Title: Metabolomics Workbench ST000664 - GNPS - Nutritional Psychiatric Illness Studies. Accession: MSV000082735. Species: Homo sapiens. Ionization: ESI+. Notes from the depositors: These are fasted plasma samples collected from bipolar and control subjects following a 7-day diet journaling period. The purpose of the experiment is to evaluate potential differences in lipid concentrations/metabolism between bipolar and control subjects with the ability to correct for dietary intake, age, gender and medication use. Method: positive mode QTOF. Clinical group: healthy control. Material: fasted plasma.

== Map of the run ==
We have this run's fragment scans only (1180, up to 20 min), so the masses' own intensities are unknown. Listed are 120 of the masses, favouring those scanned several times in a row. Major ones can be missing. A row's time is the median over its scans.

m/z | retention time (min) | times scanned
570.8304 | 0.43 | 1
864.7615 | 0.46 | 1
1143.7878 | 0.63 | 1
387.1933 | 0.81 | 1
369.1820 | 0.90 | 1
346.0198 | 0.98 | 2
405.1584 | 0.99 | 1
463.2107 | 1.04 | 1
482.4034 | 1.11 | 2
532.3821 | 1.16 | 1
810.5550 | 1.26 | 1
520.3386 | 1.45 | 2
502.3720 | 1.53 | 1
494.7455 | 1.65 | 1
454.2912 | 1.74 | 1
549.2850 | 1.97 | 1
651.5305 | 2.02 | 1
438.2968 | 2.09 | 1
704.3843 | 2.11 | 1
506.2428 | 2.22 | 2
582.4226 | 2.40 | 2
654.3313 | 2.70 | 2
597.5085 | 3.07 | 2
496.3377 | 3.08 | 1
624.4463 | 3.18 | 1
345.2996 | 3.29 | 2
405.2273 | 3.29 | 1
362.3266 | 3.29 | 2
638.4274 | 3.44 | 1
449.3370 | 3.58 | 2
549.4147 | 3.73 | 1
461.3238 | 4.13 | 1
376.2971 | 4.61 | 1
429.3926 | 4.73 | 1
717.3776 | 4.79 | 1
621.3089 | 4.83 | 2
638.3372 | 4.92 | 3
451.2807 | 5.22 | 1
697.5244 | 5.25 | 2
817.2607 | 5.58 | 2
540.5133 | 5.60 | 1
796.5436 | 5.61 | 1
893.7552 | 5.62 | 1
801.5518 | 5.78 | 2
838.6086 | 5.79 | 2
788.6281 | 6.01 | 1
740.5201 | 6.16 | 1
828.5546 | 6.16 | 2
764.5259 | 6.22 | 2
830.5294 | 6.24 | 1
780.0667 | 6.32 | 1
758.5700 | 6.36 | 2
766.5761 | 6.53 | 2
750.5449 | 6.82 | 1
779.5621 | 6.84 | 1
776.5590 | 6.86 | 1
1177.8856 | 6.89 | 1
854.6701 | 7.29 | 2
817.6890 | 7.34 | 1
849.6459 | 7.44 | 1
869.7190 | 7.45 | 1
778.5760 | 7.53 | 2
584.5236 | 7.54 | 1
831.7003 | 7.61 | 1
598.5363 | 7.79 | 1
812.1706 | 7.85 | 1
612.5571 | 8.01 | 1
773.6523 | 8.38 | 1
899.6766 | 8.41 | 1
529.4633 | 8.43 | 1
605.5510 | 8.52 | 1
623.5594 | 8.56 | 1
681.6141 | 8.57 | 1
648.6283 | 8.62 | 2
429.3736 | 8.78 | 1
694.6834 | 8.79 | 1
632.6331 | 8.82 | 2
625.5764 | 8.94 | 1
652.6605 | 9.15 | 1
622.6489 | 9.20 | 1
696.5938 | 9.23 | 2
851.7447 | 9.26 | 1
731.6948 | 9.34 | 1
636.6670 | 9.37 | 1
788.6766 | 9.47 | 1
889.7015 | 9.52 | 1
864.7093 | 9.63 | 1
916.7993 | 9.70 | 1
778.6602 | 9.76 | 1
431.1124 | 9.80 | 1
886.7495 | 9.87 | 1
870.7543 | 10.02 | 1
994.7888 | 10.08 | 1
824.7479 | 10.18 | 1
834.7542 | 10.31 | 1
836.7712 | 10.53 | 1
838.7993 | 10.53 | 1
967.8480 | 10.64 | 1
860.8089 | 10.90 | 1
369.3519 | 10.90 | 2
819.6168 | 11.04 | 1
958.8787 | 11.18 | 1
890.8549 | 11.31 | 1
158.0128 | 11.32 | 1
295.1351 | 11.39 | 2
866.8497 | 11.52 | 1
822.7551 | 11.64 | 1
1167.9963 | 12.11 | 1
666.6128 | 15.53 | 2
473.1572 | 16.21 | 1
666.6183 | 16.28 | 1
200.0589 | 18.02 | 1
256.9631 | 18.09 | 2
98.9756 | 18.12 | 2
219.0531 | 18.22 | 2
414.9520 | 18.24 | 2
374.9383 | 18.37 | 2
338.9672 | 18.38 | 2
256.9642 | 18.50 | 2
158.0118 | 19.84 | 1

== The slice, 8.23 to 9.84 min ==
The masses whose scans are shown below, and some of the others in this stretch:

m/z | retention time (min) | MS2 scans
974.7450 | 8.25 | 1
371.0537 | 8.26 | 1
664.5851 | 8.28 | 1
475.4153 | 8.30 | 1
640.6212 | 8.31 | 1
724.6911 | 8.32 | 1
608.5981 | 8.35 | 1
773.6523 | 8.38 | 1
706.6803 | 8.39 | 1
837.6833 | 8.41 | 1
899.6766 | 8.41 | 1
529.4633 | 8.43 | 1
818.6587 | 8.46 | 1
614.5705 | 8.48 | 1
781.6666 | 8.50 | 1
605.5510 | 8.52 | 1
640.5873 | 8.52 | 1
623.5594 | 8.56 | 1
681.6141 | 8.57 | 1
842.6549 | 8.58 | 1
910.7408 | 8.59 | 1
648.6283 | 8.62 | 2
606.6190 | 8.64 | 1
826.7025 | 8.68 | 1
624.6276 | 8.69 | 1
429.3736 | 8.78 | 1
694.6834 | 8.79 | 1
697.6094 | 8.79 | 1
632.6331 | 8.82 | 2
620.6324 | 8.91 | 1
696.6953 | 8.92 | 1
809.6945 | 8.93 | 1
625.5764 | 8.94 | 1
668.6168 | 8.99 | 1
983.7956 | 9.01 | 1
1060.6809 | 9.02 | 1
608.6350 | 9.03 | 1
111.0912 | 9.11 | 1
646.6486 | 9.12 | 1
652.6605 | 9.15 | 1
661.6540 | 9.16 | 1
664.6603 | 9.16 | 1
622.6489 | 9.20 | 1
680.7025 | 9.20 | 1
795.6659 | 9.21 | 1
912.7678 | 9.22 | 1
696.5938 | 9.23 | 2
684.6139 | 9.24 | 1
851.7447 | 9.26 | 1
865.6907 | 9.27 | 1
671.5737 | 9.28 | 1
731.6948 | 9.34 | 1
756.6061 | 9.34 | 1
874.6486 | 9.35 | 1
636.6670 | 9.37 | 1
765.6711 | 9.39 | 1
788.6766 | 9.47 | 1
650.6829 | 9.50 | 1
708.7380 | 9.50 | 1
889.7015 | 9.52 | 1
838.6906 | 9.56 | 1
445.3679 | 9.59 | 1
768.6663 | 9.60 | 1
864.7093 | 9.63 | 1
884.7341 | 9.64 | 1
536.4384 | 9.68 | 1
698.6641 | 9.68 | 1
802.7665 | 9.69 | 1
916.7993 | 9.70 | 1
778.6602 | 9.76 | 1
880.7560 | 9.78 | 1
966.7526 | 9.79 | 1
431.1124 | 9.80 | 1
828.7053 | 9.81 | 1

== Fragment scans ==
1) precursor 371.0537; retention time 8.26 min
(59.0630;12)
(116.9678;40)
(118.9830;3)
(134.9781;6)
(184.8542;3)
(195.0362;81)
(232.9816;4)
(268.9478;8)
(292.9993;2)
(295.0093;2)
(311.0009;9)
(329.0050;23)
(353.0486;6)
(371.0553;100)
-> Likely metal adduct ion. A better scan would help confirm this. Estimated probability 0.74.

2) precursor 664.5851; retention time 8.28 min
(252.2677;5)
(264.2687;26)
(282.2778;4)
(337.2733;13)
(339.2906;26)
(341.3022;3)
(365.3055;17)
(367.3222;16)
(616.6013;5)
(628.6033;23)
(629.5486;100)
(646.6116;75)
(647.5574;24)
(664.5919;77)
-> Composition C41H78NO5+; not identified further. Estimated probability 1.00. Class: Glycerolipids.
Peak formulas, by exact mass:
- 252.2677 C17H34N+
- 264.2687 C18H34N+
- 282.2778 C18H36NO+
- 337.2733 C21H37O3+
- 339.2906 C21H39O3+
- 365.3055 C23H41O3+
- 367.3222 C23H43O3+
- 629.5486 C41H73O4+ (loss of H2O + NH3)
- 664.5919 C41H78NO5+ (precursor)

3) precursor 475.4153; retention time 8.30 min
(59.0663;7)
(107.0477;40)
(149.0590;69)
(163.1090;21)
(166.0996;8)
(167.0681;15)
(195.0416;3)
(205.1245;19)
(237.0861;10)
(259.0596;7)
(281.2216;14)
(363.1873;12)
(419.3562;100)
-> Composition C31H55O3+; not identified further. A better scan would help confirm this.

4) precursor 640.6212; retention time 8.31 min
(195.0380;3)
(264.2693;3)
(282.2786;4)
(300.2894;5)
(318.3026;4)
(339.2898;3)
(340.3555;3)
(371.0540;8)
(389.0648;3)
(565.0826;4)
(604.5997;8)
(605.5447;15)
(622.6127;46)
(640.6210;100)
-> Likely formula C40H81NO4 ([M+H]+, ion C40H82NO4+). Estimated probability 0.89. Class: Sphingolipids.
Peak formulas, by exact mass:
- 264.2693 C18H34N+
- 282.2786 C18H36NO+
- 300.2894 C18H38NO2+
- 318.3026 C18H40NO3+
- 339.2898 C21H39O3+
- 622.6127 C40H80NO3+ (loss of H2O)
- 640.6210 C40H82NO4+ (precursor)

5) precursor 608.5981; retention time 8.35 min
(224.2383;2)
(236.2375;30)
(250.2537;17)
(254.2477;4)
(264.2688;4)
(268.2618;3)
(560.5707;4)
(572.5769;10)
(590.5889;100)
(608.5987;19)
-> Tentatively the lipid Cer 39:1;O2 (C39H77NO3, [M+H]+). Estimated probability 0.62.
Peak formulas, by exact mass:
- 236.2375 C16H30N+
- 250.2537 C17H32N+
- 572.5769 C39H74NO+ (loss of 2 H2O)
- 590.5889 C39H76NO2+ (loss of H2O)
- 608.5987 C39H78NO3+ (precursor)

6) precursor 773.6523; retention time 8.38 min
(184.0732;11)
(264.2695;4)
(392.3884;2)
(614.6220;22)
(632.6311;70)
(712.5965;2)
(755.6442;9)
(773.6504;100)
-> Composition C44H90N2O6P+; not identified further. Estimated probability 1.00. Class: Organic phosphoric acids and derivatives.
Peak formulas, by exact mass:
- 184.0732 C5H15NO4P+
- 264.2695 C18H34N+
- 614.6220 C42H80NO+
- 755.6442 C44H88N2O5P+ (loss of H2O)
- 773.6504 C44H90N2O6P+ (precursor)

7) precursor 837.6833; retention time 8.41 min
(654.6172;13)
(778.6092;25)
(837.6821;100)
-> Probably SM 42:1;O2, C47H95N2O6P, as [M+Na]+. Estimated probability 0.83.
Peak formulas, by exact mass:
- 778.6092 C44H86NNaO6P+ (loss of C3H9N)
- 837.6821 C47H95N2NaO6P+ (precursor)

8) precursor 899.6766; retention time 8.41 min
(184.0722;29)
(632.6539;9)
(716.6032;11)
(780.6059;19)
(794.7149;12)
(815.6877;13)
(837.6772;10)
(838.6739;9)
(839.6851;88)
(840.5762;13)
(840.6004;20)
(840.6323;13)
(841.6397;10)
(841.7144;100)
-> Ion formula probably C52H94NNaO7P+. The selected precursor is its M+1 isotope peak.

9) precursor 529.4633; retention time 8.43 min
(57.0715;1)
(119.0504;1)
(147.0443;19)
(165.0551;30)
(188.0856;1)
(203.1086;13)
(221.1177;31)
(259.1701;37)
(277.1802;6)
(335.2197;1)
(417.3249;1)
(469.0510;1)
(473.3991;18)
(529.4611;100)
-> Tentatively CCCCCCCCCCCCCCCCCCOC(=O)C=Cc1cc(C(C)(C)C)c(O)c(C(C)(C)C)c1 or a related isomer (C35H60O3, [M+H]+). Estimated probability 0.67.
Peak formulas, by exact mass:
- 147.0443 C9H7O2+
- 165.0551 C9H9O3+
- 221.1177 C13H17O3+
- 259.1701 C17H23O2+
- 277.1802 C17H25O3+
- 473.3991 C31H53O3+ (loss of C4H8)
- 529.4611 C35H61O3+ (precursor)

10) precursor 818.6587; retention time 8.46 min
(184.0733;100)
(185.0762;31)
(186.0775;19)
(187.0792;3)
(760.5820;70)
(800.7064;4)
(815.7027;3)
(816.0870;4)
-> Level 3: PC 38:0 | C46H92NO8P | [M+H]+. Only the total of carbons and double bonds is known.
Peak formulas, by exact mass:
- 184.0733 C5H15NO4P+
- 760.5820 C42H83NO8P+ (loss of C4H10)

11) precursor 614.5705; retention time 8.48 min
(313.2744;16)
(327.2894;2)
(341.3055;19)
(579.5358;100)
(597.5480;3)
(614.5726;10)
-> Ion formula probably C37H76NO5+.
Peak formulas, by exact mass:
- 313.2744 C19H37O3+
- 341.3055 C21H41O3+
- 579.5358 C37H71O4+ (loss of H2O + NH3)
- 614.5726 C37H76NO5+ (precursor)

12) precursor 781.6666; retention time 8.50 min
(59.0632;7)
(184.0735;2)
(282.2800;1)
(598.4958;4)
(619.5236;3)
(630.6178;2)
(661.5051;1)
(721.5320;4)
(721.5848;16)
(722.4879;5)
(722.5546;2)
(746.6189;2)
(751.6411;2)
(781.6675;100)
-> Ion formula probably C46H89N2O7+. Another ion of the same compound would help confirm this. Estimated probability 0.58.
Peak formulas, by exact mass:
- 282.2800 C18H36NO+
- 619.5236 C34H71N2O7+ (loss of C12H18)
- 630.6178 C42H80NO2+ (loss of C4H9NO5)
- 721.5848 C43H79NO7+•
- 781.6675 C46H89N2O7+ (precursor)

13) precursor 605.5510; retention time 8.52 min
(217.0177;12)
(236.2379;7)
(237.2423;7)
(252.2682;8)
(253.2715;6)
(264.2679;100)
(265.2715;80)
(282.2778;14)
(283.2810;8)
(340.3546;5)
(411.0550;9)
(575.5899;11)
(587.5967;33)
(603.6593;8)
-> Composition C39H73O4+; not identified further. Another ion of the same compound would help confirm this.

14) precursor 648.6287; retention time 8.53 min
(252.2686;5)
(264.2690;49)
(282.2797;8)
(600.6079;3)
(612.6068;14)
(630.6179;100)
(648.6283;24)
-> [M+H]+ of Cer 18:1;O2/24:1, C42H81NO3 (rule-based lipid annotation).
Peak formulas, by exact mass:
- 252.2686 C17H34N+
- 264.2690 C18H34N+
- 282.2797 C18H36NO+
- 612.6068 C42H78NO+ (loss of 2 H2O)
- 630.6179 C42H80NO2+ (loss of H2O)
- 648.6283 C42H82NO3+ (precursor)

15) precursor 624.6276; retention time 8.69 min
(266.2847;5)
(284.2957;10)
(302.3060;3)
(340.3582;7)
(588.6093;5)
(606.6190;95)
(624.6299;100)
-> Lipid Cer 40:0;O2 (C40H81NO3, [M+H]+); chains and positions are not fixed. Estimated probability 1.00.
Peak formulas, by exact mass:
- 266.2847 C18H36N+
- 284.2957 C18H38NO+
- 340.3582 C22H46NO+
- 588.6093 C40H78NO+ (loss of 2 H2O)
- 606.6190 C40H80NO2+ (loss of H2O)
- 624.6299 C40H82NO3+ (precursor)

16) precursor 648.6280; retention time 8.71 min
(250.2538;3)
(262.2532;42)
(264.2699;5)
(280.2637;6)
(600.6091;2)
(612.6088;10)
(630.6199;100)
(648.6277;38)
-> Likely formula C42H81NO3 ([M+H]+, ion C42H82NO3+). Estimated probability 0.99. Class: Sphingolipids.
Peak formulas, by exact mass:
- 262.2532 C18H32N+
- 264.2699 C18H34N+
- 280.2637 C18H34NO+
- 612.6088 C42H78NO+ (loss of 2 H2O)
- 630.6199 C42H80NO2+ (loss of H2O)
- 648.6277 C42H82NO3+ (precursor)

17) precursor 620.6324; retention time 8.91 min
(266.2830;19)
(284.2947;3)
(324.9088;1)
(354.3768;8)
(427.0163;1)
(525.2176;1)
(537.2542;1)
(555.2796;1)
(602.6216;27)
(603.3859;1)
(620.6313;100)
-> Composition C41H82NO2+; not identified further. Estimated probability 1.00.
Peak formulas, by exact mass:
- 266.2830 C18H36N+
- 284.2947 C18H38NO+
- 602.6216 C41H80NO+ (loss of H2O)
- 620.6313 C41H82NO2+ (precursor)
Structure candidates for C41H81NO2 [M+H]+, most likely first:
- CCCCCCCCCCCCCC=CC(O)C(C)NC(=O)CCCCCCCCCCCCCCCCCCCCCC (in silico) 0.21
- none of these 0.79

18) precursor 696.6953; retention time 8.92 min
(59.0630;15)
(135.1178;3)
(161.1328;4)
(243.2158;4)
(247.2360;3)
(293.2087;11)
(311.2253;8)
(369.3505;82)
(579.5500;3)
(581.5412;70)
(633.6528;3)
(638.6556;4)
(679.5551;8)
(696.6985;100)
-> Likely inorganic or metal-containing ion. A better scan would help confirm this. Estimated probability 0.75.

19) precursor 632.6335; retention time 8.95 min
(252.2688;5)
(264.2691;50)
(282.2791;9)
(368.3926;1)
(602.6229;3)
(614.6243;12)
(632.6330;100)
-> Composition C42H82NO2+; not identified further. Estimated probability 1.00. Class: Sphingolipids.
Peak formulas, by exact mass:
- 252.2688 C17H34N+
- 264.2691 C18H34N+
- 282.2791 C18H36NO+
- 602.6229 C41H80NO+ (loss of CH2O)
- 614.6243 C42H80NO+ (loss of H2O)
- 632.6330 C42H82NO2+ (precursor)

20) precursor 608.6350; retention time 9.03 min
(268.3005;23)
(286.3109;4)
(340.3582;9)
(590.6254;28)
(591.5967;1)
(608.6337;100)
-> Likely formula C40H81NO2 ([M+H]+, ion C40H82NO2+). Estimated probability 1.00. Class: Fatty Acyls.
Peak formulas, by exact mass:
- 268.3005 C18H38N+
- 286.3109 C18H40NO+
- 340.3582 C22H46NO+
- 590.6254 C40H80NO+ (loss of H2O)
- 608.6337 C40H82NO2+ (precursor)

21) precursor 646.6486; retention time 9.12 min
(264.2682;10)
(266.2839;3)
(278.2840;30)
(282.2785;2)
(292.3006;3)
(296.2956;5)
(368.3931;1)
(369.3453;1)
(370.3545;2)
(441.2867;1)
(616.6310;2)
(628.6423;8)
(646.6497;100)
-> Composition C43H84NO2+; not identified further. Estimated probability 0.99.
Peak formulas, by exact mass:
- 264.2682 C18H34N+
- 266.2839 C18H36N+
- 278.2840 C19H36N+
- 282.2785 C18H36NO+
- 292.3006 C20H38N+
- 296.2956 C19H38NO+
- 628.6423 C43H82NO+ (loss of H2O)
- 646.6497 C43H84NO2+ (precursor)

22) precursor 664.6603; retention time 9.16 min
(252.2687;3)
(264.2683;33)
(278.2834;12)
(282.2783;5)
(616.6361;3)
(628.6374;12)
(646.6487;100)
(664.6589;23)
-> Lipid: Cer 43:1;O2 (C43H85NO3, [M+H]+).
Peak formulas, by exact mass:
- 264.2683 C18H34N+
- 278.2834 C19H36N+
- 282.2783 C18H36NO+
- 628.6374 C43H82NO+ (loss of 2 H2O)
- 646.6487 C43H84NO2+ (loss of H2O)
- 664.6589 C43H86NO3+ (precursor)

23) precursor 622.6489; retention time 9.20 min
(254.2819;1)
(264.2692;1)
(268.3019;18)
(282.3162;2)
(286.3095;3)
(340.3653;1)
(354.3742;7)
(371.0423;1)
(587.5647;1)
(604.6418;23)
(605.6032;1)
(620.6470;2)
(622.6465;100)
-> Likely formula C41H83NO2 ([M+H]+, ion C41H84NO2+). Estimated probability 0.98. Class: Fatty Acyls.
Peak formulas, by exact mass:
- 268.3019 C18H38N+
- 282.3162 C19H40N+
- 286.3095 C18H40NO+
- 354.3742 C23H48NO+
- 604.6418 C41H82NO+ (loss of H2O)
- 622.6465 C41H84NO2+ (precursor)
Structure candidates for C41H83NO2 [M+H]+, most likely first:
- CCCCCCCCCCCCCCCCCCCCCCC(=O)NC(C)C(O)CCCCCCCCCCCCCCC (in silico) 0.19
- none of these 0.81

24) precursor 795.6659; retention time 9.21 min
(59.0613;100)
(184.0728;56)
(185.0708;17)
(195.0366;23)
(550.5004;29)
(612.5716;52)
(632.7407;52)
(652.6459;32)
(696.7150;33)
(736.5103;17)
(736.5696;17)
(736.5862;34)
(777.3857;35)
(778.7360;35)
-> Fragments with one fitting formula: 59.0613 C2H7N2+.

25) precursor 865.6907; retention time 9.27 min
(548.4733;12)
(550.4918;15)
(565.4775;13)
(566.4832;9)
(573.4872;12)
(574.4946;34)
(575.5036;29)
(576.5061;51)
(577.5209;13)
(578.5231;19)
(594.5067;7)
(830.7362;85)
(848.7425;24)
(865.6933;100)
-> Ion formula probably C53H94NaO7+. Another ion of the same compound would help confirm this. Estimated probability 0.74.

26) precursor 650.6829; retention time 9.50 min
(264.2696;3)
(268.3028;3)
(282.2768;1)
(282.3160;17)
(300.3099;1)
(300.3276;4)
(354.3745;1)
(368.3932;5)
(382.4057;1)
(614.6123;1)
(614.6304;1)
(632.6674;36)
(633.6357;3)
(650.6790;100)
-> Likely formula C43H87NO2 ([M+H]+, ion C43H88NO2+). Estimated probability 0.93.
Peak formulas, by exact mass:
- 264.2696 C18H34N+
- 282.3160 C19H40N+
- 300.3276 C19H42NO+
- 632.6674 C43H86NO+ (loss of H2O)
- 650.6790 C43H88NO2+ (precursor)
Structure candidates for C43H87NO2 [M+H]+, most likely first:
- CCCCCCCCCCCCCCCCCCCCCCCC(=O)NC(CC)C(O)CCCCCCCCCCCCCCC (in silico) 0.08
- CCCCCCCCCCCCCCCCCCCCCCCC(=O)NC(C)C(O)CCCCCCCCCCCCCCCC (in silico) 0.07
- none of these 0.85

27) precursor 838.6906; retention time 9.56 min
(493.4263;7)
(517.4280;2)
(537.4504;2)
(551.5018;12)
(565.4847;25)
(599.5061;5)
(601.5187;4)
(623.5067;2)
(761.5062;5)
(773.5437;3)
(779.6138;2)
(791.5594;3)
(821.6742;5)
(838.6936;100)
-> Likely formula C53H88O6 ([M+NH4]+, ion C53H92NO6+). Estimated probability 0.92. Class: Glycerolipids.
Peak formulas, by exact mass:
- 493.4263 C31H57O4+
- 517.4280 C33H57O4+
- 537.4504 C33H61O5+
- 551.5018 C35H67O4+
- 565.4847 C35H65O5+
- 599.5061 C39H67O4+
- 601.5187 C39H69O4+
- 623.5067 C41H67O4+
- 838.6936 C53H92NO6+ (precursor)

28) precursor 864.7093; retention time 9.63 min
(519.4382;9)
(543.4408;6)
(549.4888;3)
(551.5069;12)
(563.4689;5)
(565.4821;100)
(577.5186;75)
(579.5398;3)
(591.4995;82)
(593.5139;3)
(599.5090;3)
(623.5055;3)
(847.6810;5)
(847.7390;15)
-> Ion formula probably C55H94NO6+.
Peak formulas, by exact mass:
- 543.4408 C35H59O4+
- 551.5069 C35H67O4+
- 563.4689 C35H63O5+
- 565.4821 C35H65O5+
- 577.5186 C37H69O4+
- 591.4995 C37H67O5+
- 847.6810 C55H91O6+ (loss of NH3)

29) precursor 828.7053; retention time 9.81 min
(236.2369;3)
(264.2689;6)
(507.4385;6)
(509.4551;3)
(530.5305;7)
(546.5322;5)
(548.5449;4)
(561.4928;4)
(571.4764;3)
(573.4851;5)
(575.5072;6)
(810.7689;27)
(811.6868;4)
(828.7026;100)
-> Level 4: C52H94NO6+.
Peak formulas, by exact mass:
- 236.2369 C16H30N+
- 264.2689 C18H34N+
- 507.4385 C32H59O4+
- 509.4551 C32H61O4+
- 530.5305 C36H68NO+
- 548.5449 C36H70NO2+
- 561.4928 C36H65O4+
- 571.4764 C37H63O4+
- 573.4851 C37H65O4+
- 575.5072 C37H67O4+
- 811.6868 C52H91O6+ (loss of NH3)
- 828.7026 C52H94NO6+ (precursor)

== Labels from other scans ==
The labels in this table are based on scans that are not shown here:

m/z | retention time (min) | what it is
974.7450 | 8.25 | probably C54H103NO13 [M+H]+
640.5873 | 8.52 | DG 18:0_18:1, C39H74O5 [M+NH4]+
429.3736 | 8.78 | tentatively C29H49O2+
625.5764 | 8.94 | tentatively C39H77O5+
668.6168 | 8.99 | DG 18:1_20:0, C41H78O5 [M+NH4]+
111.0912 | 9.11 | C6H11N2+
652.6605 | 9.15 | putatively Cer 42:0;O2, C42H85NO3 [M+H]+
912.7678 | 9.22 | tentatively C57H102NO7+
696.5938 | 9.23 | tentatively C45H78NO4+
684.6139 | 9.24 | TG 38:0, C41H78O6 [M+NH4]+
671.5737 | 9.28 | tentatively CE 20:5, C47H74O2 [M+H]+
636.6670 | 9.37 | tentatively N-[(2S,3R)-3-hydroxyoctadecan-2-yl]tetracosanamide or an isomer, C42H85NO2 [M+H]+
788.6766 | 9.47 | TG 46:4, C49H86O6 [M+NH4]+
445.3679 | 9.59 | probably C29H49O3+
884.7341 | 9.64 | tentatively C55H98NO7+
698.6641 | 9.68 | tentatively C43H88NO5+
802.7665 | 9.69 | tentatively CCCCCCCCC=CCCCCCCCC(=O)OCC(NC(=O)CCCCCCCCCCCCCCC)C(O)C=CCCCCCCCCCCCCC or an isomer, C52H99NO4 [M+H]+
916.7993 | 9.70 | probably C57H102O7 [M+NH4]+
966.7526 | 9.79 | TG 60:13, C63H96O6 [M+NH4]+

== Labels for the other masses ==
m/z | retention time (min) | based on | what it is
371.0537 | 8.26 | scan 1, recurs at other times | probably a metal adduct ion (perhaps background, or a peak's tail)
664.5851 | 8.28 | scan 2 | C41H78NO5+
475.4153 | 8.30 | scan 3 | probably C31H55O3+
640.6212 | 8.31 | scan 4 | probably C40H81NO4 [M+H]+
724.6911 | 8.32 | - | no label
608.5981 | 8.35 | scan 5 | tentatively Cer 39:1;O2, C39H77NO3 [M+H]+
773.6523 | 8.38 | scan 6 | C44H90N2O6P+
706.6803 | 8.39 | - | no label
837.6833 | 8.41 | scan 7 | likely SM 42:1;O2, C47H95N2O6P [M+Na]+
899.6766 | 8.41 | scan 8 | perhaps an isotope peak of C52H94NNaO7P+
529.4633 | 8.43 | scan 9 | tentatively CCCCCCCCCCCCCCCCCCOC(=O)C=Cc1cc(C(C)(C)C)c(O)c(C(C)(C)C)c1 or an isomer, C35H60O3 [M+H]+, usually a lab contaminant
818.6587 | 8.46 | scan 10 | PC 38:0, C46H92NO8P [M+H]+
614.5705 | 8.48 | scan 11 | tentatively C37H76NO5+
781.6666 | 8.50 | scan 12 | tentatively C46H89N2O7+
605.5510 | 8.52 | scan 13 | probably C39H73O4+
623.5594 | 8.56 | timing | probably [M+H]+ of the molecule that gives 640.5873 (DG 18:0_18:1)
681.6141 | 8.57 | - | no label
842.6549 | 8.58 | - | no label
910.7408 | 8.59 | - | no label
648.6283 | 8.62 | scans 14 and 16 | Cer 18:1;O2/24:1, C42H81NO3 [M+H]+
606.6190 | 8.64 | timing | probably [M+H-H2O]+ of the molecule that gives 624.6276 (Cer 40:0;O2)
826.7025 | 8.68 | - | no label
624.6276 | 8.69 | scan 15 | Cer 40:0;O2, C40H81NO3 [M+H]+
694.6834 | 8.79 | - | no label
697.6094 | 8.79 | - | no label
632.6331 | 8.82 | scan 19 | C42H82NO2+
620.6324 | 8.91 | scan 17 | C41H82NO2+
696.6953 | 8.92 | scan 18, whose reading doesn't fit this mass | no label
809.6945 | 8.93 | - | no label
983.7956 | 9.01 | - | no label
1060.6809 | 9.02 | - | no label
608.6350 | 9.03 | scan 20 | probably C40H81NO2 [M+H]+
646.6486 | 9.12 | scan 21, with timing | probably [M+H-H2O]+ of the molecule that gives 664.6603 (Cer 43:1;O2)
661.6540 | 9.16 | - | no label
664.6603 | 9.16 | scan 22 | Cer 43:1;O2, C43H85NO3 [M+H]+
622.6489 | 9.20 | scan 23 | probably C41H83NO2 [M+H]+
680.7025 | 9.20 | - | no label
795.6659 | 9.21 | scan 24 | no label
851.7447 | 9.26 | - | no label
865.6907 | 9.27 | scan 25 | tentatively C53H94NaO7+
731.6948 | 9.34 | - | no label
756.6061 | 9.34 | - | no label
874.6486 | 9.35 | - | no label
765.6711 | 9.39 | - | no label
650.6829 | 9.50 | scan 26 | probably C43H87NO2 [M+H]+
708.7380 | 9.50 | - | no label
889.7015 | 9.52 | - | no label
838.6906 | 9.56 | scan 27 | probably C53H88O6 [M+NH4]+
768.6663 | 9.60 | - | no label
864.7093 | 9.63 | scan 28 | tentatively C55H94NO6+
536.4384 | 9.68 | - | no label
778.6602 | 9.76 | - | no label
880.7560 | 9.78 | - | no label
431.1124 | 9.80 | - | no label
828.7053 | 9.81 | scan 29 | C52H94NO6+

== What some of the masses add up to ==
- At 8.52 min, 2 masses probably come from one molecule, DG 18:0_18:1 (C39H74O5): 640.5873 [M+NH4]+ and 623.5594 [M+H]+.
- At 8.69 min, 2 masses probably come from one molecule, Cer 40:0;O2 (C40H81NO3): 624.6276 [M+H]+ and 606.6190 [M+H-H2O]+.
- At 9.16 min, 2 masses probably come from one molecule, Cer 43:1;O2 (C43H85NO3): 664.6603 [M+H]+ and 646.6486 [M+H-H2O]+.